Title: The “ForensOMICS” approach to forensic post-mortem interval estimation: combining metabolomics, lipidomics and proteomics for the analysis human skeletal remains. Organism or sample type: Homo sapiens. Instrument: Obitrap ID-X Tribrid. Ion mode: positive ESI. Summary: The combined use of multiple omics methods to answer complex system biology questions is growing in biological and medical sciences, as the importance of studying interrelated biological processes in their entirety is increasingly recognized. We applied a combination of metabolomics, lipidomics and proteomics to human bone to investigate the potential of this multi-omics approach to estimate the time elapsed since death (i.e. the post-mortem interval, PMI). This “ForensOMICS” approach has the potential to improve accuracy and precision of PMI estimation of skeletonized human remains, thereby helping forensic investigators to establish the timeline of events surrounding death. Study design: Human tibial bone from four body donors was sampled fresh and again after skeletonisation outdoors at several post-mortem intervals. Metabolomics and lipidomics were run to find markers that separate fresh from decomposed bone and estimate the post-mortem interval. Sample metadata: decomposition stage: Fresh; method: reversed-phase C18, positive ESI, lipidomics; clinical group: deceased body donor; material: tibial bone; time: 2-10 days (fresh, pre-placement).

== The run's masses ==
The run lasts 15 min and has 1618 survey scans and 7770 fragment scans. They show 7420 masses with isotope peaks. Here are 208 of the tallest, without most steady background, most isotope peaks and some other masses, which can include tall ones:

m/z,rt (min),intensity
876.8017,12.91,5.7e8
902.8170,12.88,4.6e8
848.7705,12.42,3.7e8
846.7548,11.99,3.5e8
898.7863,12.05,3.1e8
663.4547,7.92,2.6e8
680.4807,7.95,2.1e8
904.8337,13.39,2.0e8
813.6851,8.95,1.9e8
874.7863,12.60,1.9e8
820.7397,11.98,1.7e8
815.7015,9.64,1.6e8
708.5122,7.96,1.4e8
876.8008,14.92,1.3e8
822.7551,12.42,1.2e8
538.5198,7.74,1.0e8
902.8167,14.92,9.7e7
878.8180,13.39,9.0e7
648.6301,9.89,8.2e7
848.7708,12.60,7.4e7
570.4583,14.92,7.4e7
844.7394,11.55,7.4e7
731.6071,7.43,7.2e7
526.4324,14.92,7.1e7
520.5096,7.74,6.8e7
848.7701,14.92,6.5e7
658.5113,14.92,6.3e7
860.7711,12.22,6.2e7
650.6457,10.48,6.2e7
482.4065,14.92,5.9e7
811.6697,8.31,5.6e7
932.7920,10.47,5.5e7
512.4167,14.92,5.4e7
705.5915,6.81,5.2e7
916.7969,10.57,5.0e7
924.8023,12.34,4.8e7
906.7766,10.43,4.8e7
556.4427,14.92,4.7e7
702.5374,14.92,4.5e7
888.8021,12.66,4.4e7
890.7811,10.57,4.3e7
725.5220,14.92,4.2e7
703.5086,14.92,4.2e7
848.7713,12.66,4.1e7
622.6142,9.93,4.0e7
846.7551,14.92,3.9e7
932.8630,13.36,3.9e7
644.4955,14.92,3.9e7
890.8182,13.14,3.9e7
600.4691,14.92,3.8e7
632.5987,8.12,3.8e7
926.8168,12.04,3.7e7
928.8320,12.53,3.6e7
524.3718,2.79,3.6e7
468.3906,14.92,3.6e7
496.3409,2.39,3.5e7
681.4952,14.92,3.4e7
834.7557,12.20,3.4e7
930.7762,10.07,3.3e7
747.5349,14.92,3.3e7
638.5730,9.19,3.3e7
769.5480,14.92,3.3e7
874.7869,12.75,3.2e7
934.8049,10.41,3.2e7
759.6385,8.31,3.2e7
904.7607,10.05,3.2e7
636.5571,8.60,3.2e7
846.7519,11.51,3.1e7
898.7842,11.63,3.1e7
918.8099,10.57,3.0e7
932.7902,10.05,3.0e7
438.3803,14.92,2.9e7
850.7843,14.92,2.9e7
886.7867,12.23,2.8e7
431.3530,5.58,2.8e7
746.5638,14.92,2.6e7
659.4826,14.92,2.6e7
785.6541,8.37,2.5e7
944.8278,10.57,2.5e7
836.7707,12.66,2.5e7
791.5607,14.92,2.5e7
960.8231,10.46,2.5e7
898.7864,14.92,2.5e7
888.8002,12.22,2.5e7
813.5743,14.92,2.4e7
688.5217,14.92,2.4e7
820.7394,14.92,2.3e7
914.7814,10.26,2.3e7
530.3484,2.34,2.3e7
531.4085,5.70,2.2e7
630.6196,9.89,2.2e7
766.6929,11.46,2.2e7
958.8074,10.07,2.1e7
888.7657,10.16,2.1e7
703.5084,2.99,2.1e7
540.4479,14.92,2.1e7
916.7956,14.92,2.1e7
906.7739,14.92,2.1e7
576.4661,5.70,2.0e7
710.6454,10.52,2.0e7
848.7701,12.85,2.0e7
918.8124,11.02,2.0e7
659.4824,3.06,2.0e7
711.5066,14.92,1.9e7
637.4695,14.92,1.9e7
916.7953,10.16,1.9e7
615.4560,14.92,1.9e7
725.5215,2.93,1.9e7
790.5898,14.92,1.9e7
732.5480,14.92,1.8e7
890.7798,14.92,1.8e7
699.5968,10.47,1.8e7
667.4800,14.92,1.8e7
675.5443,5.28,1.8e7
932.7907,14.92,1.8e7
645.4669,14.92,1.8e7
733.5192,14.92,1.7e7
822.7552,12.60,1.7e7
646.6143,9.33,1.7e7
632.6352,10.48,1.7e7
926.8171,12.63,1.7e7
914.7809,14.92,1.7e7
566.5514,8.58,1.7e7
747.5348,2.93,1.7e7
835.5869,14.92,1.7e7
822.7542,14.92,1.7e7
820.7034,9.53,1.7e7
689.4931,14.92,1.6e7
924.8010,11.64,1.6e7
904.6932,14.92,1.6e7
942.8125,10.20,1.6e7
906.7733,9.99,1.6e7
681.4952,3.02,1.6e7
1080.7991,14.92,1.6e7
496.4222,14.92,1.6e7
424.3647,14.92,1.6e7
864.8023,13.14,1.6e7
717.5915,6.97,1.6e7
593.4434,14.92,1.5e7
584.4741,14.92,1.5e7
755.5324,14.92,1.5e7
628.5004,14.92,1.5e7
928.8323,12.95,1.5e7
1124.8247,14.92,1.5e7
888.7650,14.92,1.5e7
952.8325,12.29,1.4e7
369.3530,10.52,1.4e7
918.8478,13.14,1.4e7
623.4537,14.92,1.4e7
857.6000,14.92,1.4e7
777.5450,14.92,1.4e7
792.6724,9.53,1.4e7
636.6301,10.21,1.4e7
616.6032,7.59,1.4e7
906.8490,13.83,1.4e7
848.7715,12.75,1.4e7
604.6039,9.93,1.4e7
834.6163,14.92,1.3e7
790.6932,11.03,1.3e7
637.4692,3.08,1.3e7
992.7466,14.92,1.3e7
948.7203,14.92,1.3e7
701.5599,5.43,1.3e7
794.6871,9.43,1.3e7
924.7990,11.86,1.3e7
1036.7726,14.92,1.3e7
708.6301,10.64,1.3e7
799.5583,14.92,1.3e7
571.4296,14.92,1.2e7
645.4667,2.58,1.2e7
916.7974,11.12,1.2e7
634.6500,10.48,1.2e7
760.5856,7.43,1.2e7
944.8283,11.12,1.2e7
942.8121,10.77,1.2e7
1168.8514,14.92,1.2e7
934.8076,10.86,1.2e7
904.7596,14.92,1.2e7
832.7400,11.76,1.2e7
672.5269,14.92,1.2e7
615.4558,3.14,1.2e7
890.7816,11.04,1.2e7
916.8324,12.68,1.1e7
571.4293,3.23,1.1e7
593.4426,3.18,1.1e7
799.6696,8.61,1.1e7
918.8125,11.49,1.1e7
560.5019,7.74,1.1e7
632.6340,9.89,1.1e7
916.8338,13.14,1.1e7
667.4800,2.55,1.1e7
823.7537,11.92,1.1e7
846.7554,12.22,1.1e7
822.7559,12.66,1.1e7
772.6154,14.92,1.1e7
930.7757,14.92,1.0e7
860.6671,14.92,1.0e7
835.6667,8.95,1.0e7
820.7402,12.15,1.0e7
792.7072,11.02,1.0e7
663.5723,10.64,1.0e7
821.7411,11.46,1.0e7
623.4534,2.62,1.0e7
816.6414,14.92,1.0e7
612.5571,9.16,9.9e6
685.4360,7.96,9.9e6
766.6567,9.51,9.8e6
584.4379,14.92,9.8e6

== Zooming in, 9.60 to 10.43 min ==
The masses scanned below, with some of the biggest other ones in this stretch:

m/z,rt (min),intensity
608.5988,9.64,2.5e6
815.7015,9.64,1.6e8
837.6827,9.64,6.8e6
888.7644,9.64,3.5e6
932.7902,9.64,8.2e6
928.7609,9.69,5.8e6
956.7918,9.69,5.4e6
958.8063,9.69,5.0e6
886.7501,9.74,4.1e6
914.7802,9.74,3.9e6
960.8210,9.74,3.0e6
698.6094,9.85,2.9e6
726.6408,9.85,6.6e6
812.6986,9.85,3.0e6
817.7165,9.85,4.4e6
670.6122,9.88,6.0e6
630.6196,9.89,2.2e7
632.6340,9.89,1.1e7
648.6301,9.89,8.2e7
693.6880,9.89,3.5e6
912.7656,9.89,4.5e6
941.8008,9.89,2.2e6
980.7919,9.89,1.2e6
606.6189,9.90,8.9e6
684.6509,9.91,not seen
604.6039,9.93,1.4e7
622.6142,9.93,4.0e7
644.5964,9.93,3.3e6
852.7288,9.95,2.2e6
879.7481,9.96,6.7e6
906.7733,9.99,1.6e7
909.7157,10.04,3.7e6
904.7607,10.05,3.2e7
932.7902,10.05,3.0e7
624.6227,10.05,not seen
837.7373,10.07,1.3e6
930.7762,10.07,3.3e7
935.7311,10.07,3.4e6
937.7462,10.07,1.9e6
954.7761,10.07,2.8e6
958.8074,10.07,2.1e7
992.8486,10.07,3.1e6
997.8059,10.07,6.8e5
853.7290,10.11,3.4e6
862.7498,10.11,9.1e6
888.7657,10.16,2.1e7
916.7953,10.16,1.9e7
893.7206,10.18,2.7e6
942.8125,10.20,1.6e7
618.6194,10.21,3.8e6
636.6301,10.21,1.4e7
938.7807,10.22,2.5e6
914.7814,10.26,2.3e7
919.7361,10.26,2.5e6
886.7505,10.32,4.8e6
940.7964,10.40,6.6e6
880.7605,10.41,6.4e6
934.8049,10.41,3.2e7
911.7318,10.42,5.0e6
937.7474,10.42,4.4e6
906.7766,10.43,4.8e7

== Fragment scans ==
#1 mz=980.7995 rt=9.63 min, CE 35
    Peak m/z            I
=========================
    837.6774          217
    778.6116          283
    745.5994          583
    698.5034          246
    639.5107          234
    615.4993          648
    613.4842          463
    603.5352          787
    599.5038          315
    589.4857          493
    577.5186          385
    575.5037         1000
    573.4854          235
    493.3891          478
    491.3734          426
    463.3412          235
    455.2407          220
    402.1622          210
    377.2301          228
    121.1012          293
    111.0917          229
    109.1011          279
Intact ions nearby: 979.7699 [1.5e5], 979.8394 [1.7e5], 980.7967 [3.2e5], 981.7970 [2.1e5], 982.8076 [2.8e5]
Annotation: Fragments with one fitting formula: 121.1012 C9H13+, 111.0917 C6H11N2+, 109.1011 C8H13+. No confident formula. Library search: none.

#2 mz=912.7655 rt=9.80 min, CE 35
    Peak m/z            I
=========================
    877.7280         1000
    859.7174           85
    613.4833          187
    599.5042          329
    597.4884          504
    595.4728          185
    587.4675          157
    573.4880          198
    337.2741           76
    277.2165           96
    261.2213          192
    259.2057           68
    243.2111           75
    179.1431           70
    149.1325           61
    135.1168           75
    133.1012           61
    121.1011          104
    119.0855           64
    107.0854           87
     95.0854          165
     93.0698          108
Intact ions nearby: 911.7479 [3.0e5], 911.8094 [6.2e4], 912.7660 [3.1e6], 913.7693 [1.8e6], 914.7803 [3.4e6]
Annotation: Tentative composition C57H102NO7+.
Peaks:
877.7280: C57H97O6+ (H2O + NH3 lost)
859.7174: C57H95O5+ (2 H2O + NH3 lost)
613.4833: C39H65O5+
599.5042: C39H67O4+
597.4884: C39H65O4+
595.4728: C39H63O4+
587.4675: C37H63O5+
573.4880: C37H65O4+
337.2741: C21H37O3+
277.2165: C18H29O2+
261.2213: C18H29O+
259.2057: C18H27O+
243.2111: C18H27+
179.1431: C12H19O+
149.1325: C11H17+
135.1168: C10H15+
121.1011: C9H13+
119.0855: C9H11+
107.0854: C8H11+
95.0854: C7H11+
93.0698: C7H9+

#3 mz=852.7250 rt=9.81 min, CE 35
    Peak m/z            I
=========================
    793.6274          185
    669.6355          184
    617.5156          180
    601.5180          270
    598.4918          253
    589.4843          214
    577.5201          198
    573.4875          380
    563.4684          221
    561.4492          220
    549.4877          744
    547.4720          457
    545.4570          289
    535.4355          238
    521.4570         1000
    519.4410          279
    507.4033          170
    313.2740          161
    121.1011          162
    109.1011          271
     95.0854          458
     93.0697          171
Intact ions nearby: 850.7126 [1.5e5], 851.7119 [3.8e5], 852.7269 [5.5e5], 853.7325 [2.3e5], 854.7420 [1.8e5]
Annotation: Tentative composition C51H98NO8+.
Peaks:
577.5201: C37H69O4+
563.4684: C35H63O5+
549.4877: C35H65O4+
547.4720: C35H63O4+
535.4355: C33H59O5+
521.4570: C33H61O4+
519.4410: C33H59O4+
507.4033: C31H55O5+
313.2740: C19H37O3+
121.1011: C9H13+
109.1011: C8H13+
95.0854: C7H11+
93.0697: C7H9+

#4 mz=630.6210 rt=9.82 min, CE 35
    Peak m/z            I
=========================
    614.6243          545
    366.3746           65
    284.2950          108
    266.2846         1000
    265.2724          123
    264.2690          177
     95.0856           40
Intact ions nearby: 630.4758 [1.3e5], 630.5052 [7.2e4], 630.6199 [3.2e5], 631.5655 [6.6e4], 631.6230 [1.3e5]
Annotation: Likely formula C42H81NO3 ([M+H-H2O]+, ion C42H80NO2+).
Peaks:
284.2950: C18H38NO+
266.2846: C18H36N+
264.2690: C18H34N+
95.0856: C7H11+
Possible structures for C42H79NO2 [M+H]+ (probability):
N-(3-hydroxyoctadec-4-en-2-yl)tetracosa-2,4-dienamide, CCCCCCCCCCCCCC=CC(O)C(C)NC(=O)C=CC=CCCCCCCCCCCCCCCCCCCC 0.06
not listed 0.94

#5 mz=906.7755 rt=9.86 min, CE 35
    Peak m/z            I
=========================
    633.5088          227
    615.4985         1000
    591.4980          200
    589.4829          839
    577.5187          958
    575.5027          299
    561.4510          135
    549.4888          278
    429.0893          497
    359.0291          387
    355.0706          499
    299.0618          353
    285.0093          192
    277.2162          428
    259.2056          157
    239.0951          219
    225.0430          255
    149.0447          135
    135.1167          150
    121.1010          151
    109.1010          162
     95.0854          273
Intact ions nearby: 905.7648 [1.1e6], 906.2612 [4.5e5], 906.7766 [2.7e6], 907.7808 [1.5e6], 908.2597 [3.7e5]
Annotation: Composition C55H104NO8+; not identified further. Likely class: Glycerolipids. This scan alone may not settle the call.
Peaks:
633.5088: C39H69O6+
591.4980: C37H67O5+
589.4829: C37H65O5+
577.5187: C37H69O4+
575.5027: C37H67O4+
561.4510: C35H61O5+
549.4888: C35H65O4+
277.2162: C18H29O2+
259.2056: C18H27O+
149.0447: C5H9O5+
135.1167: C10H15+
121.1010: C9H13+
109.1010: C8H13+
95.0854: C7H11+

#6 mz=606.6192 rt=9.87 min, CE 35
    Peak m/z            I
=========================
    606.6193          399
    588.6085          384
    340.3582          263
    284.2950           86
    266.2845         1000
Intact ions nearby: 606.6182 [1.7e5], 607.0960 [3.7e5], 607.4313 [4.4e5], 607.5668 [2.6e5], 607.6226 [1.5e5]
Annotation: Composition C40H80NO2+; not identified further. Likely class: Sphingolipids.
Peaks:
606.6193: C40H80NO2+ (precursor)
588.6085: C40H78NO+ (H2O lost)
340.3582: C22H46NO+
284.2950: C18H38NO+
266.2845: C18H36N+
Possible structures for C40H79NO2 [M+H]+ (probability):
N-[(E,2S,3R)-3-hydroxyoctadec-4-en-2-yl]docosanamide, CCCCCCCCCCCCCC=CC(O)C(C)NC(=O)CCCCCCCCCCCCCCCCCCCCC 0.43
CCCCCCCCCCCCCC=CC(O)CCNC(=O)CCCCCCCCCCCCCCCCCCCCC (in silico) 0.03
CCCCCCCCCCCCCC=CCC(CO)NC(=O)CCCCCCCCCCCCCCCCCCCCC (in silico) 0.03
not listed 0.51

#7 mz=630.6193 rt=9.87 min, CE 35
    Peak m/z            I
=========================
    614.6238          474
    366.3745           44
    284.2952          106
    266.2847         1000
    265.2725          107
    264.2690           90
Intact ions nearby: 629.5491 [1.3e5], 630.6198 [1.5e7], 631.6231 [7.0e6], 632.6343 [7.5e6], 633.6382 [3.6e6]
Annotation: Composition C42H80NO2+; not identified further.
Peaks:
284.2952: C18H38NO+
266.2847: C18H36N+
264.2690: C18H34N+

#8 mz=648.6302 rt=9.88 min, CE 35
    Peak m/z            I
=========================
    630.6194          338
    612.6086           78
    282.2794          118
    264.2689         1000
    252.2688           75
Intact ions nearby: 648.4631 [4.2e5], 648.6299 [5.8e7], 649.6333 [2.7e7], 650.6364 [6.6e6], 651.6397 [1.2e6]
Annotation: The fragments point to ceramide: Cer 18:1;O2/24:1, C42H81NO3, [M+H]+.
Peaks:
630.6194: C42H80NO2+ (H2O lost)
612.6086: C42H78NO+ (2 H2O lost)
282.2794: C18H36NO+
264.2689: C18H34N+
252.2688: C17H34N+

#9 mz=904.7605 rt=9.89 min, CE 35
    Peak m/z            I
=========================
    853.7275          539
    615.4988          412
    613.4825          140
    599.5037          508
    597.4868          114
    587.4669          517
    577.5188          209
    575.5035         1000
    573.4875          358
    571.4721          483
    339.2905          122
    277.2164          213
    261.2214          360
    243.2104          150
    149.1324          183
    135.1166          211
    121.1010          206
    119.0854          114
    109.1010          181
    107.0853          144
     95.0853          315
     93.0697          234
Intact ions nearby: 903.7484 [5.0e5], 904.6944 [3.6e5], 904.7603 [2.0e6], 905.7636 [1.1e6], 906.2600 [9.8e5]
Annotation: Tentative composition C55H102NO8+.
Peaks:
615.4988: C39H67O5+
599.5037: C39H67O4+
587.4669: C37H63O5+
577.5188: C37H69O4+
575.5035: C37H67O4+
573.4875: C37H65O4+
571.4721: C37H63O4+
339.2905: C21H39O3+
277.2164: C18H29O2+
261.2214: C18H29O+
243.2104: C18H27+
149.1324: C11H17+
135.1166: C10H15+
121.1010: C9H13+
119.0854: C9H11+
109.1010: C8H13+
107.0853: C8H11+
95.0853: C7H11+
93.0697: C7H9+

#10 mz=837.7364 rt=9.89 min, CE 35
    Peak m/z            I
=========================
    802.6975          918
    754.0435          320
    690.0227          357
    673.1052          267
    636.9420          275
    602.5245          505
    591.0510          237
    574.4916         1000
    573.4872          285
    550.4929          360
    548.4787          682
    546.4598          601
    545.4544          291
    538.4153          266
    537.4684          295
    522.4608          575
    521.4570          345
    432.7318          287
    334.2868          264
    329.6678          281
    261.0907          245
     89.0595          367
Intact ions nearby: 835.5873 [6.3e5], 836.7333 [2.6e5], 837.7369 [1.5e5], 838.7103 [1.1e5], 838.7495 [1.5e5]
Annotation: Tentative composition C55H97O5+. This scan alone may not settle the call.

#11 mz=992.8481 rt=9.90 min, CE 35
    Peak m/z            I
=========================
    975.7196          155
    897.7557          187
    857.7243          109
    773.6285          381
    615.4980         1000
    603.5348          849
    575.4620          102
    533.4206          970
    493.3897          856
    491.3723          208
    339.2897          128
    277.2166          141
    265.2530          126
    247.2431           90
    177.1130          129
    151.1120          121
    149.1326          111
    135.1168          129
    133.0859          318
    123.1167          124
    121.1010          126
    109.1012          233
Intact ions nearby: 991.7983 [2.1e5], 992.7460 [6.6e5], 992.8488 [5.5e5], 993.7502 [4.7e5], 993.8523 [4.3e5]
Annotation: Fragments with one fitting formula: 151.1120 C10H15O+, 149.1326 C11H17+, 135.1168 C10H15+, 123.1167 C9H15+, 121.1010 C9H13+, 109.1012 C8H13+. No confident formula. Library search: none. The spectrum may be mixed.

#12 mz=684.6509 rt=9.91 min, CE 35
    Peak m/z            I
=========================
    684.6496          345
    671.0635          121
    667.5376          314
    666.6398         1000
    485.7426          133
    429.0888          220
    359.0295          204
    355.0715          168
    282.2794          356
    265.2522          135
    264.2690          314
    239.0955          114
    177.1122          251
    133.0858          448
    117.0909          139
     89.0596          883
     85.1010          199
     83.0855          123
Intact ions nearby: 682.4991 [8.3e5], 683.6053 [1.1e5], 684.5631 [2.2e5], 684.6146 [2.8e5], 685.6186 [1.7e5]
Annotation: [M+H]+ of Cer 42:0;O4, C42H85NO5.
Peaks:
684.6496: C42H86NO5+ (precursor)
666.6398: C42H84NO4+ (H2O lost)
282.2794: C18H36NO+
265.2522: C18H33O+
264.2690: C18H34N+
117.0909: C6H13O2+
85.1010: C6H13+
83.0855: C6H11+

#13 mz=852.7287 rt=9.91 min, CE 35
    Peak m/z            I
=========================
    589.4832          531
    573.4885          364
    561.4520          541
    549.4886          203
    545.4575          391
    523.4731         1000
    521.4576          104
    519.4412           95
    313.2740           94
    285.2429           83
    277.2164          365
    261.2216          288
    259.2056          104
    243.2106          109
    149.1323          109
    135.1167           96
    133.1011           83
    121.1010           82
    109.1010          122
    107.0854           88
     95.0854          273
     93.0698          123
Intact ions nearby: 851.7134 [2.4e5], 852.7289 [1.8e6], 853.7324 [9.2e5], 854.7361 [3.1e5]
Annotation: Likely formula C51H94O8 ([M+NH4]+, ion C51H98NO8+).
Peaks:
549.4886: C35H65O4+
523.4731: C33H63O4+
521.4576: C33H61O4+
519.4412: C33H59O4+
313.2740: C19H37O3+
285.2429: C17H33O3+
277.2164: C18H29O2+
261.2216: C18H29O+
259.2056: C18H27O+
243.2106: C18H27+
149.1323: C11H17+
135.1167: C10H15+
121.1010: C9H13+
109.1010: C8H13+
107.0854: C8H11+
95.0854: C7H11+
93.0698: C7H9+

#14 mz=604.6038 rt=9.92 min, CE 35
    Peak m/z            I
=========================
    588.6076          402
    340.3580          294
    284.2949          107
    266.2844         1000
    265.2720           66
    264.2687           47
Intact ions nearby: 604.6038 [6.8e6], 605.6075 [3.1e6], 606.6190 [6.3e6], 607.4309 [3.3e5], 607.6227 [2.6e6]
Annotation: Composition C40H78NO2+; not identified further.
Peaks:
340.3580: C22H46NO+
284.2949: C18H38NO+
266.2844: C18H36N+
264.2687: C18H34N+

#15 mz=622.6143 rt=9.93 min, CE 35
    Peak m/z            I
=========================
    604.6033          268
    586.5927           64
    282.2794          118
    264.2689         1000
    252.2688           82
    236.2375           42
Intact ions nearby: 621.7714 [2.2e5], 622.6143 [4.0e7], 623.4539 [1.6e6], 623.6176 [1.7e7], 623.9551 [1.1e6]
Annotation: Level 3: Cer 18:1;O2/22:0 | C40H79NO3 | [M+H]+. Double-bond positions are not determined.
Peaks:
604.6033: C40H78NO2+ (H2O lost)
586.5927: C40H76NO+ (2 H2O lost)
282.2794: C18H36NO+
264.2689: C18H34N+
252.2688: C17H34N+
236.2375: C16H30N+

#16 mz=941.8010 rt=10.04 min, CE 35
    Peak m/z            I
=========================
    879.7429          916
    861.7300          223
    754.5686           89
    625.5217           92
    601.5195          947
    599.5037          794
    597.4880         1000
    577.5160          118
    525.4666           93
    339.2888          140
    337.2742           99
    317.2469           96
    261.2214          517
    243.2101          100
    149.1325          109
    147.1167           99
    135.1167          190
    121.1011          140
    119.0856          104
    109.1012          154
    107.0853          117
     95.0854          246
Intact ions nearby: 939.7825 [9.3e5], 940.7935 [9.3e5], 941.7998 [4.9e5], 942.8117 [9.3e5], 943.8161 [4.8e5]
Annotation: Tentative composition C59H106NO7+.

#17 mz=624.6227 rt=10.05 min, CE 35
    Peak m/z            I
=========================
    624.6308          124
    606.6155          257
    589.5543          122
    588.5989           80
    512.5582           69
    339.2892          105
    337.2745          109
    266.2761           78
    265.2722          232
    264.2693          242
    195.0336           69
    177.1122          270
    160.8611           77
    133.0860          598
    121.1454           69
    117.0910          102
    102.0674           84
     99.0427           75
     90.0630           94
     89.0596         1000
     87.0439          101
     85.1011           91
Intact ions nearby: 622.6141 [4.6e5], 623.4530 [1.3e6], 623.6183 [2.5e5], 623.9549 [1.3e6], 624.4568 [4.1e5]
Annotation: Fragments with one fitting formula: 117.0910 C6H13O2+, 89.0596 C4H9O2+, 87.0439 C4H7O2+, 85.1011 C6H13+. No confident formula. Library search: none.

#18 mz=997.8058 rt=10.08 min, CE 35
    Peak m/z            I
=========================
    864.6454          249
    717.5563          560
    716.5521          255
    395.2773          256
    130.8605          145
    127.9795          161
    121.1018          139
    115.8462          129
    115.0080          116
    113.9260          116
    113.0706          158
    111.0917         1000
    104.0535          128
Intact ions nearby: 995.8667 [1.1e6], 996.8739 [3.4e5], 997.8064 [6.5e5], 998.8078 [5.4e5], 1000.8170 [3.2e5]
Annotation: Fragments with one fitting formula: 113.0706 C5H9N2O+, 111.0917 C6H11N2+. No confident formula. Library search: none.

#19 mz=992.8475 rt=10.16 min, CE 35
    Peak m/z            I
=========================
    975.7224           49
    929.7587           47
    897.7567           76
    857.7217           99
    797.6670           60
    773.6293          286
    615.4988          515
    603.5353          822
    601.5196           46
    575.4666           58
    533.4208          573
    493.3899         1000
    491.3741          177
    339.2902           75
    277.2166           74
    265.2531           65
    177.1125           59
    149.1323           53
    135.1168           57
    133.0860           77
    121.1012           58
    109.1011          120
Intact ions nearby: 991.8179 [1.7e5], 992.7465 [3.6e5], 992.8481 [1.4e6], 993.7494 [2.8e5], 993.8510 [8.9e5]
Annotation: Fragments with one fitting formula: 149.1323 C11H17+, 135.1168 C10H15+, 121.1012 C9H13+, 109.1011 C8H13+. No confident formula. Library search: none.

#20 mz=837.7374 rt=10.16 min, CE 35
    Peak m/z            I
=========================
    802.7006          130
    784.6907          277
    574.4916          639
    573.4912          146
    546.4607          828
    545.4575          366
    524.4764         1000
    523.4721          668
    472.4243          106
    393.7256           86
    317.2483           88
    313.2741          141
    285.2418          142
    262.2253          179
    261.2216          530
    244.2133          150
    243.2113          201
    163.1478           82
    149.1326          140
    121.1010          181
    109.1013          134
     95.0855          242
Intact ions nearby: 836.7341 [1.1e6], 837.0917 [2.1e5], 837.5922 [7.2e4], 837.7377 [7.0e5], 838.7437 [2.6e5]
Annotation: Composition C51H98NO7+; not identified further. What was isolated is the M+1 isotope of that ion.

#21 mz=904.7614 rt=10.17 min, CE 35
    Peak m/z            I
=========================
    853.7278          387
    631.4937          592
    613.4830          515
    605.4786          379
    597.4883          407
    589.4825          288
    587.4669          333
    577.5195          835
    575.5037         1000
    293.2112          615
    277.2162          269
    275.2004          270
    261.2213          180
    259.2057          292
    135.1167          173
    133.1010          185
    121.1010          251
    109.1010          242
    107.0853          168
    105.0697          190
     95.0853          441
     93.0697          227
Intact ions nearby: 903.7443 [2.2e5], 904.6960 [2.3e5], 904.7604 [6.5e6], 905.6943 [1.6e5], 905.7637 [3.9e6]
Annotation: Tentative composition C55H102NO8+.
Peaks:
631.4937: C39H67O6+
605.4786: C37H65O6+
589.4825: C37H65O5+
587.4669: C37H63O5+
577.5195: C37H69O4+
575.5037: C37H67O4+
293.2112: C18H29O3+
277.2162: C18H29O2+
275.2004: C18H27O2+
261.2213: C18H29O+
259.2057: C18H27O+
135.1167: C10H15+
121.1010: C9H13+
109.1010: C8H13+
107.0853: C8H11+
105.0697: C8H9+
95.0853: C7H11+
93.0697: C7H9+

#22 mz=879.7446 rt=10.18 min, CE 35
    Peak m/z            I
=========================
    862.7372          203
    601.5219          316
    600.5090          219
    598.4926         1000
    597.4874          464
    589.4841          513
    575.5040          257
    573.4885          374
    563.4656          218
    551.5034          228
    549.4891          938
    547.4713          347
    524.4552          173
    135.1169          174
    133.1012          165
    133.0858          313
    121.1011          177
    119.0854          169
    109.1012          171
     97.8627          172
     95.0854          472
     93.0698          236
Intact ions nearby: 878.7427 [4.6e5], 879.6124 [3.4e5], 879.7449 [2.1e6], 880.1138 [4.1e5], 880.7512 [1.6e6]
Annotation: Composition C57H99O6+; not identified further.
Peaks:
600.5090: C39H68O4+•
597.4874: C39H65O4+
589.4841: C37H65O5+
575.5040: C37H67O4+
573.4885: C37H65O4+
563.4656: C35H63O5+
551.5034: C35H67O4+
549.4891: C35H65O4+
547.4713: C35H63O4+
135.1169: C10H15+
121.1011: C9H13+
119.0854: C9H11+
109.1012: C8H13+
95.0854: C7H11+
93.0698: C7H9+

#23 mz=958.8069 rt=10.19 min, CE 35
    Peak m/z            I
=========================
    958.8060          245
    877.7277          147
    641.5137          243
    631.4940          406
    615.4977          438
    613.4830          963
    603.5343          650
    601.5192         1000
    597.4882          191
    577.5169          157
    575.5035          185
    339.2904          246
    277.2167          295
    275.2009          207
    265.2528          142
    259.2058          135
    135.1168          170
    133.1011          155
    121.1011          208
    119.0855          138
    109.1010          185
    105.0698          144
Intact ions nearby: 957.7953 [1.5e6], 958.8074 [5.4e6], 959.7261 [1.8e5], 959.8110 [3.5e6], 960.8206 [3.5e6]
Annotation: Likely formula C59H104O8 ([M+NH4]+, ion C59H108NO8+). Likely class: Glycerolipids.
Peaks:
958.8060: C59H108NO8+ (precursor)
877.7277: C57H97O6+
641.5137: C41H69O5+
631.4940: C39H67O6+
615.4977: C39H67O5+
613.4830: C39H65O5+
603.5343: C39H71O4+
601.5192: C39H69O4+
597.4882: C39H65O4+
577.5169: C37H69O4+
575.5035: C37H67O4+
339.2904: C21H39O3+
277.2167: C18H29O2+
275.2009: C18H27O2+
265.2528: C18H33O+
259.2058: C18H27O+
135.1168: C10H15+
121.1011: C9H13+
119.0855: C9H11+
109.1010: C8H13+
105.0698: C8H9+

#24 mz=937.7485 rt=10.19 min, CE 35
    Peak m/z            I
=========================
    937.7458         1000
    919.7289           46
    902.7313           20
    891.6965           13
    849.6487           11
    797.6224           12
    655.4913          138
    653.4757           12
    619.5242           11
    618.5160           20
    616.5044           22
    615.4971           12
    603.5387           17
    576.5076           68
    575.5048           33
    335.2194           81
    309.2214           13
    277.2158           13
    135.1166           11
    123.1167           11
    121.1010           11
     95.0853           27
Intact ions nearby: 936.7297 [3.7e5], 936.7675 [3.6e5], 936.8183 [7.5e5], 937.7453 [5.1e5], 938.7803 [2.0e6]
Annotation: Tentative composition C57H102NaO8+.
Peaks:
937.7458: C57H102NaO8+ (precursor)
653.4757: C39H66NaO6+
575.5048: C37H67O4+
335.2194: C18H32NaO4+
309.2214: C22H29O+
277.2158: C18H29O2+
135.1166: C10H15+
123.1167: C9H15+
121.1010: C9H13+
95.0853: C7H11+

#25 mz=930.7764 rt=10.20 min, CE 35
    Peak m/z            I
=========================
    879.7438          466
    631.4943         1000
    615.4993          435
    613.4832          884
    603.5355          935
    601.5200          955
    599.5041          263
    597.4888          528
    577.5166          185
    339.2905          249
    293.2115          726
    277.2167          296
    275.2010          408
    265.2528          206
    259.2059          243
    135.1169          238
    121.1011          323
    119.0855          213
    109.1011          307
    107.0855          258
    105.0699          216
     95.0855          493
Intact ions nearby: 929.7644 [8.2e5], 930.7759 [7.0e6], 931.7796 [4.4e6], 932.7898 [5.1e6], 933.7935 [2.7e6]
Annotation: Tentative composition C57H104NO8+.
Peaks:
631.4943: C39H67O6+
615.4993: C39H67O5+
613.4832: C39H65O5+
603.5355: C39H71O4+
601.5200: C39H69O4+
599.5041: C39H67O4+
597.4888: C39H65O4+
339.2905: C21H39O3+
293.2115: C18H29O3+
277.2167: C18H29O2+
275.2010: C18H27O2+
265.2528: C18H33O+
259.2059: C18H27O+
135.1169: C10H15+
121.1011: C9H13+
119.0855: C9H11+
109.1011: C8H13+
107.0855: C8H11+
105.0699: C8H9+
95.0855: C7H11+

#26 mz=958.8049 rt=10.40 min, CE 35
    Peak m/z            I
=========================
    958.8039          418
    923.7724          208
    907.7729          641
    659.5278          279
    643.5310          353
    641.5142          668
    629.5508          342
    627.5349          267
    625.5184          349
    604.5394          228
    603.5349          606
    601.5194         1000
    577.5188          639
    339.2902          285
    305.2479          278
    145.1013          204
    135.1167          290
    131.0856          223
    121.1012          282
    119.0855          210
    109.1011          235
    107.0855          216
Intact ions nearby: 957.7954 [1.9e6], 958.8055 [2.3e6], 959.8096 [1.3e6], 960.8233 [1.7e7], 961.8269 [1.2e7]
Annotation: Tentative composition C59H108NO8+.
Peaks:
958.8039: C59H108NO8+ (precursor)
923.7724: C59H103O7+ (H2O + NH3 lost)
643.5310: C41H71O5+
641.5142: C41H69O5+
629.5508: C41H73O4+
627.5349: C41H71O4+
625.5184: C41H69O4+
603.5349: C39H71O4+
601.5194: C39H69O4+
577.5188: C37H69O4+
339.2902: C21H39O3+
305.2479: C20H33O2+
145.1013: C11H13+
135.1167: C10H15+
131.0856: C10H11+
121.1012: C9H13+
119.0855: C9H11+
109.1011: C8H13+
107.0855: C8H11+

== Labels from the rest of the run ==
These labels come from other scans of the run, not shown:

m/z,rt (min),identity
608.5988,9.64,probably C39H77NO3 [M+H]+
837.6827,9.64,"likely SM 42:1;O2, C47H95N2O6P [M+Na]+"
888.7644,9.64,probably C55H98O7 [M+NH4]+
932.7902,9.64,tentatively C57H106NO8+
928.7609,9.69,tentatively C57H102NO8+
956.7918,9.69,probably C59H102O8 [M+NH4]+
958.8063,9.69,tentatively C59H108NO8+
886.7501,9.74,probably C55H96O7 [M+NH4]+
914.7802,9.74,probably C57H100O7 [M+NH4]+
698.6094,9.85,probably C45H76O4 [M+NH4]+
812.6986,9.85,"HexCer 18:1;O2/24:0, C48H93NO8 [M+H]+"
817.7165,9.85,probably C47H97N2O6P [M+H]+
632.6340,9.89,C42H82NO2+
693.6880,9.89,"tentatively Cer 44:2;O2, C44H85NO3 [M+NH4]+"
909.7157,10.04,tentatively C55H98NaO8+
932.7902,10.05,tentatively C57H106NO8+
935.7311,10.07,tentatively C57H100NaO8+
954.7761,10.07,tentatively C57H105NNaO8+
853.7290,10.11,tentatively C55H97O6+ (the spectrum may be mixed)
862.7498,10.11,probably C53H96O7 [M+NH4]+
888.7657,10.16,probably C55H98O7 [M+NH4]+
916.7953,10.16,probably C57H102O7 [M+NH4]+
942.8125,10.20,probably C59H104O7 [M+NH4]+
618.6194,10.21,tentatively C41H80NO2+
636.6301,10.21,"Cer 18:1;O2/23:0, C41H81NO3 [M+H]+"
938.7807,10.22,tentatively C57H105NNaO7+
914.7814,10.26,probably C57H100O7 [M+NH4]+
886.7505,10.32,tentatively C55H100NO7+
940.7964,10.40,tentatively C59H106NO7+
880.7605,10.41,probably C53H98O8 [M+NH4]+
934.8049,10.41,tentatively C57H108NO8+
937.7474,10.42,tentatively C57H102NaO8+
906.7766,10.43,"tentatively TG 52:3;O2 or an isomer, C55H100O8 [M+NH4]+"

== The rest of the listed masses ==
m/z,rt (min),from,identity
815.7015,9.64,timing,probably [M+H]+ of the molecule that gives 837.6827 (likely SM 42:1;O2)
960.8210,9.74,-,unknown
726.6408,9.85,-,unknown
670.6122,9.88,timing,probably [M+Na]+ of the molecule that gives 648.6301 (Cer 18:1;O2/24:1)
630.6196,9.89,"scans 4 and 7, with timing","C42H80NO2+, probably an in-source fragment of the molecule that gives 648.6301 (Cer 18:1;O2/24:1)"
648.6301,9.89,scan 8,"Cer 18:1;O2/24:1, C42H81NO3 [M+H]+"
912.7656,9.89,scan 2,tentatively C57H102NO7+
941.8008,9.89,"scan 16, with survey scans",probably an isotope peak of 940.7968
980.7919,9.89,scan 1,unknown
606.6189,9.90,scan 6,C40H80NO2+
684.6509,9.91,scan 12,"Cer 42:0;O4, C42H85NO5 [M+H]+ (not in the survey scan, so doubtful)"
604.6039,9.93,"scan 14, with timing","C40H78NO2+, probably an in-source fragment of the molecule that gives 622.6142 (Cer 18:1;O2/22:0)"
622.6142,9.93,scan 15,"Cer 18:1;O2/22:0, C40H79NO3 [M+H]+"
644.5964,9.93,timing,probably [M+Na]+ of the molecule that gives 622.6142 (Cer 18:1;O2/22:0)
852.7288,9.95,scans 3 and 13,probably C51H94O8 [M+NH4]+
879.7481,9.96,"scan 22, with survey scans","probably an isotope peak of 878.7447, and not the ion that its scan alone suggests"
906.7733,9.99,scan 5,probably C55H104NO8+
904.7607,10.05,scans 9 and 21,tentatively C55H102NO8+
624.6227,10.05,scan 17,unknown
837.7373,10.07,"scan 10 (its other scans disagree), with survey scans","probably an isotope peak of 836.7339, and not the ion that its scan alone suggests"
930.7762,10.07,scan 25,tentatively C57H104NO8+
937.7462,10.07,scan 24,tentatively C57H102NaO8+
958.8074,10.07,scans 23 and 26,probably C59H104O8 [M+NH4]+
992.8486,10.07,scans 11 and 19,unknown
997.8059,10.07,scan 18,unknown
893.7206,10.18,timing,probably [M+Na]+ of the molecule that gives 888.7657 (C55H98O7)
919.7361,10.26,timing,probably [M+Na]+ of the molecule that gives 914.7814 (C57H100O7)
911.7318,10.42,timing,probably [M+Na]+ of the molecule that gives 906.7766 (tentatively TG 52:3;O2 or an isomer)

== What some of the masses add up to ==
- At 9.64 min, 2 masses probably come from one molecule, likely SM 42:1;O2 (C47H95N2O6P): 837.6827 [M+Na]+ and 815.7015 [M+H]+.
- At 9.89 min, 3 masses probably come from one molecule, Cer 18:1;O2/24:1 (C42H81NO3): 648.6301 [M+H]+, 670.6122 [M+Na]+ and 630.6196 fragment.
- At 9.93 min, 3 masses probably come from one molecule, Cer 18:1;O2/22:0 (C40H79NO3): 622.6142 [M+H]+, 644.5964 [M+Na]+ and 604.6039 fragment.
- At 10.16 min, 2 masses probably come from one molecule, C55H98O7: 888.7657 [M+NH4]+ and 893.7206 [M+Na]+.
- At 10.26 min, 2 masses probably come from one molecule, C57H100O7: 914.7814 [M+NH4]+ and 919.7361 [M+Na]+.
- At 10.43 min, 2 masses probably come from one molecule, tentatively TG 52:3;O2 or an isomer (C55H100O8): 906.7766 [M+NH4]+ and 911.7318 [M+Na]+.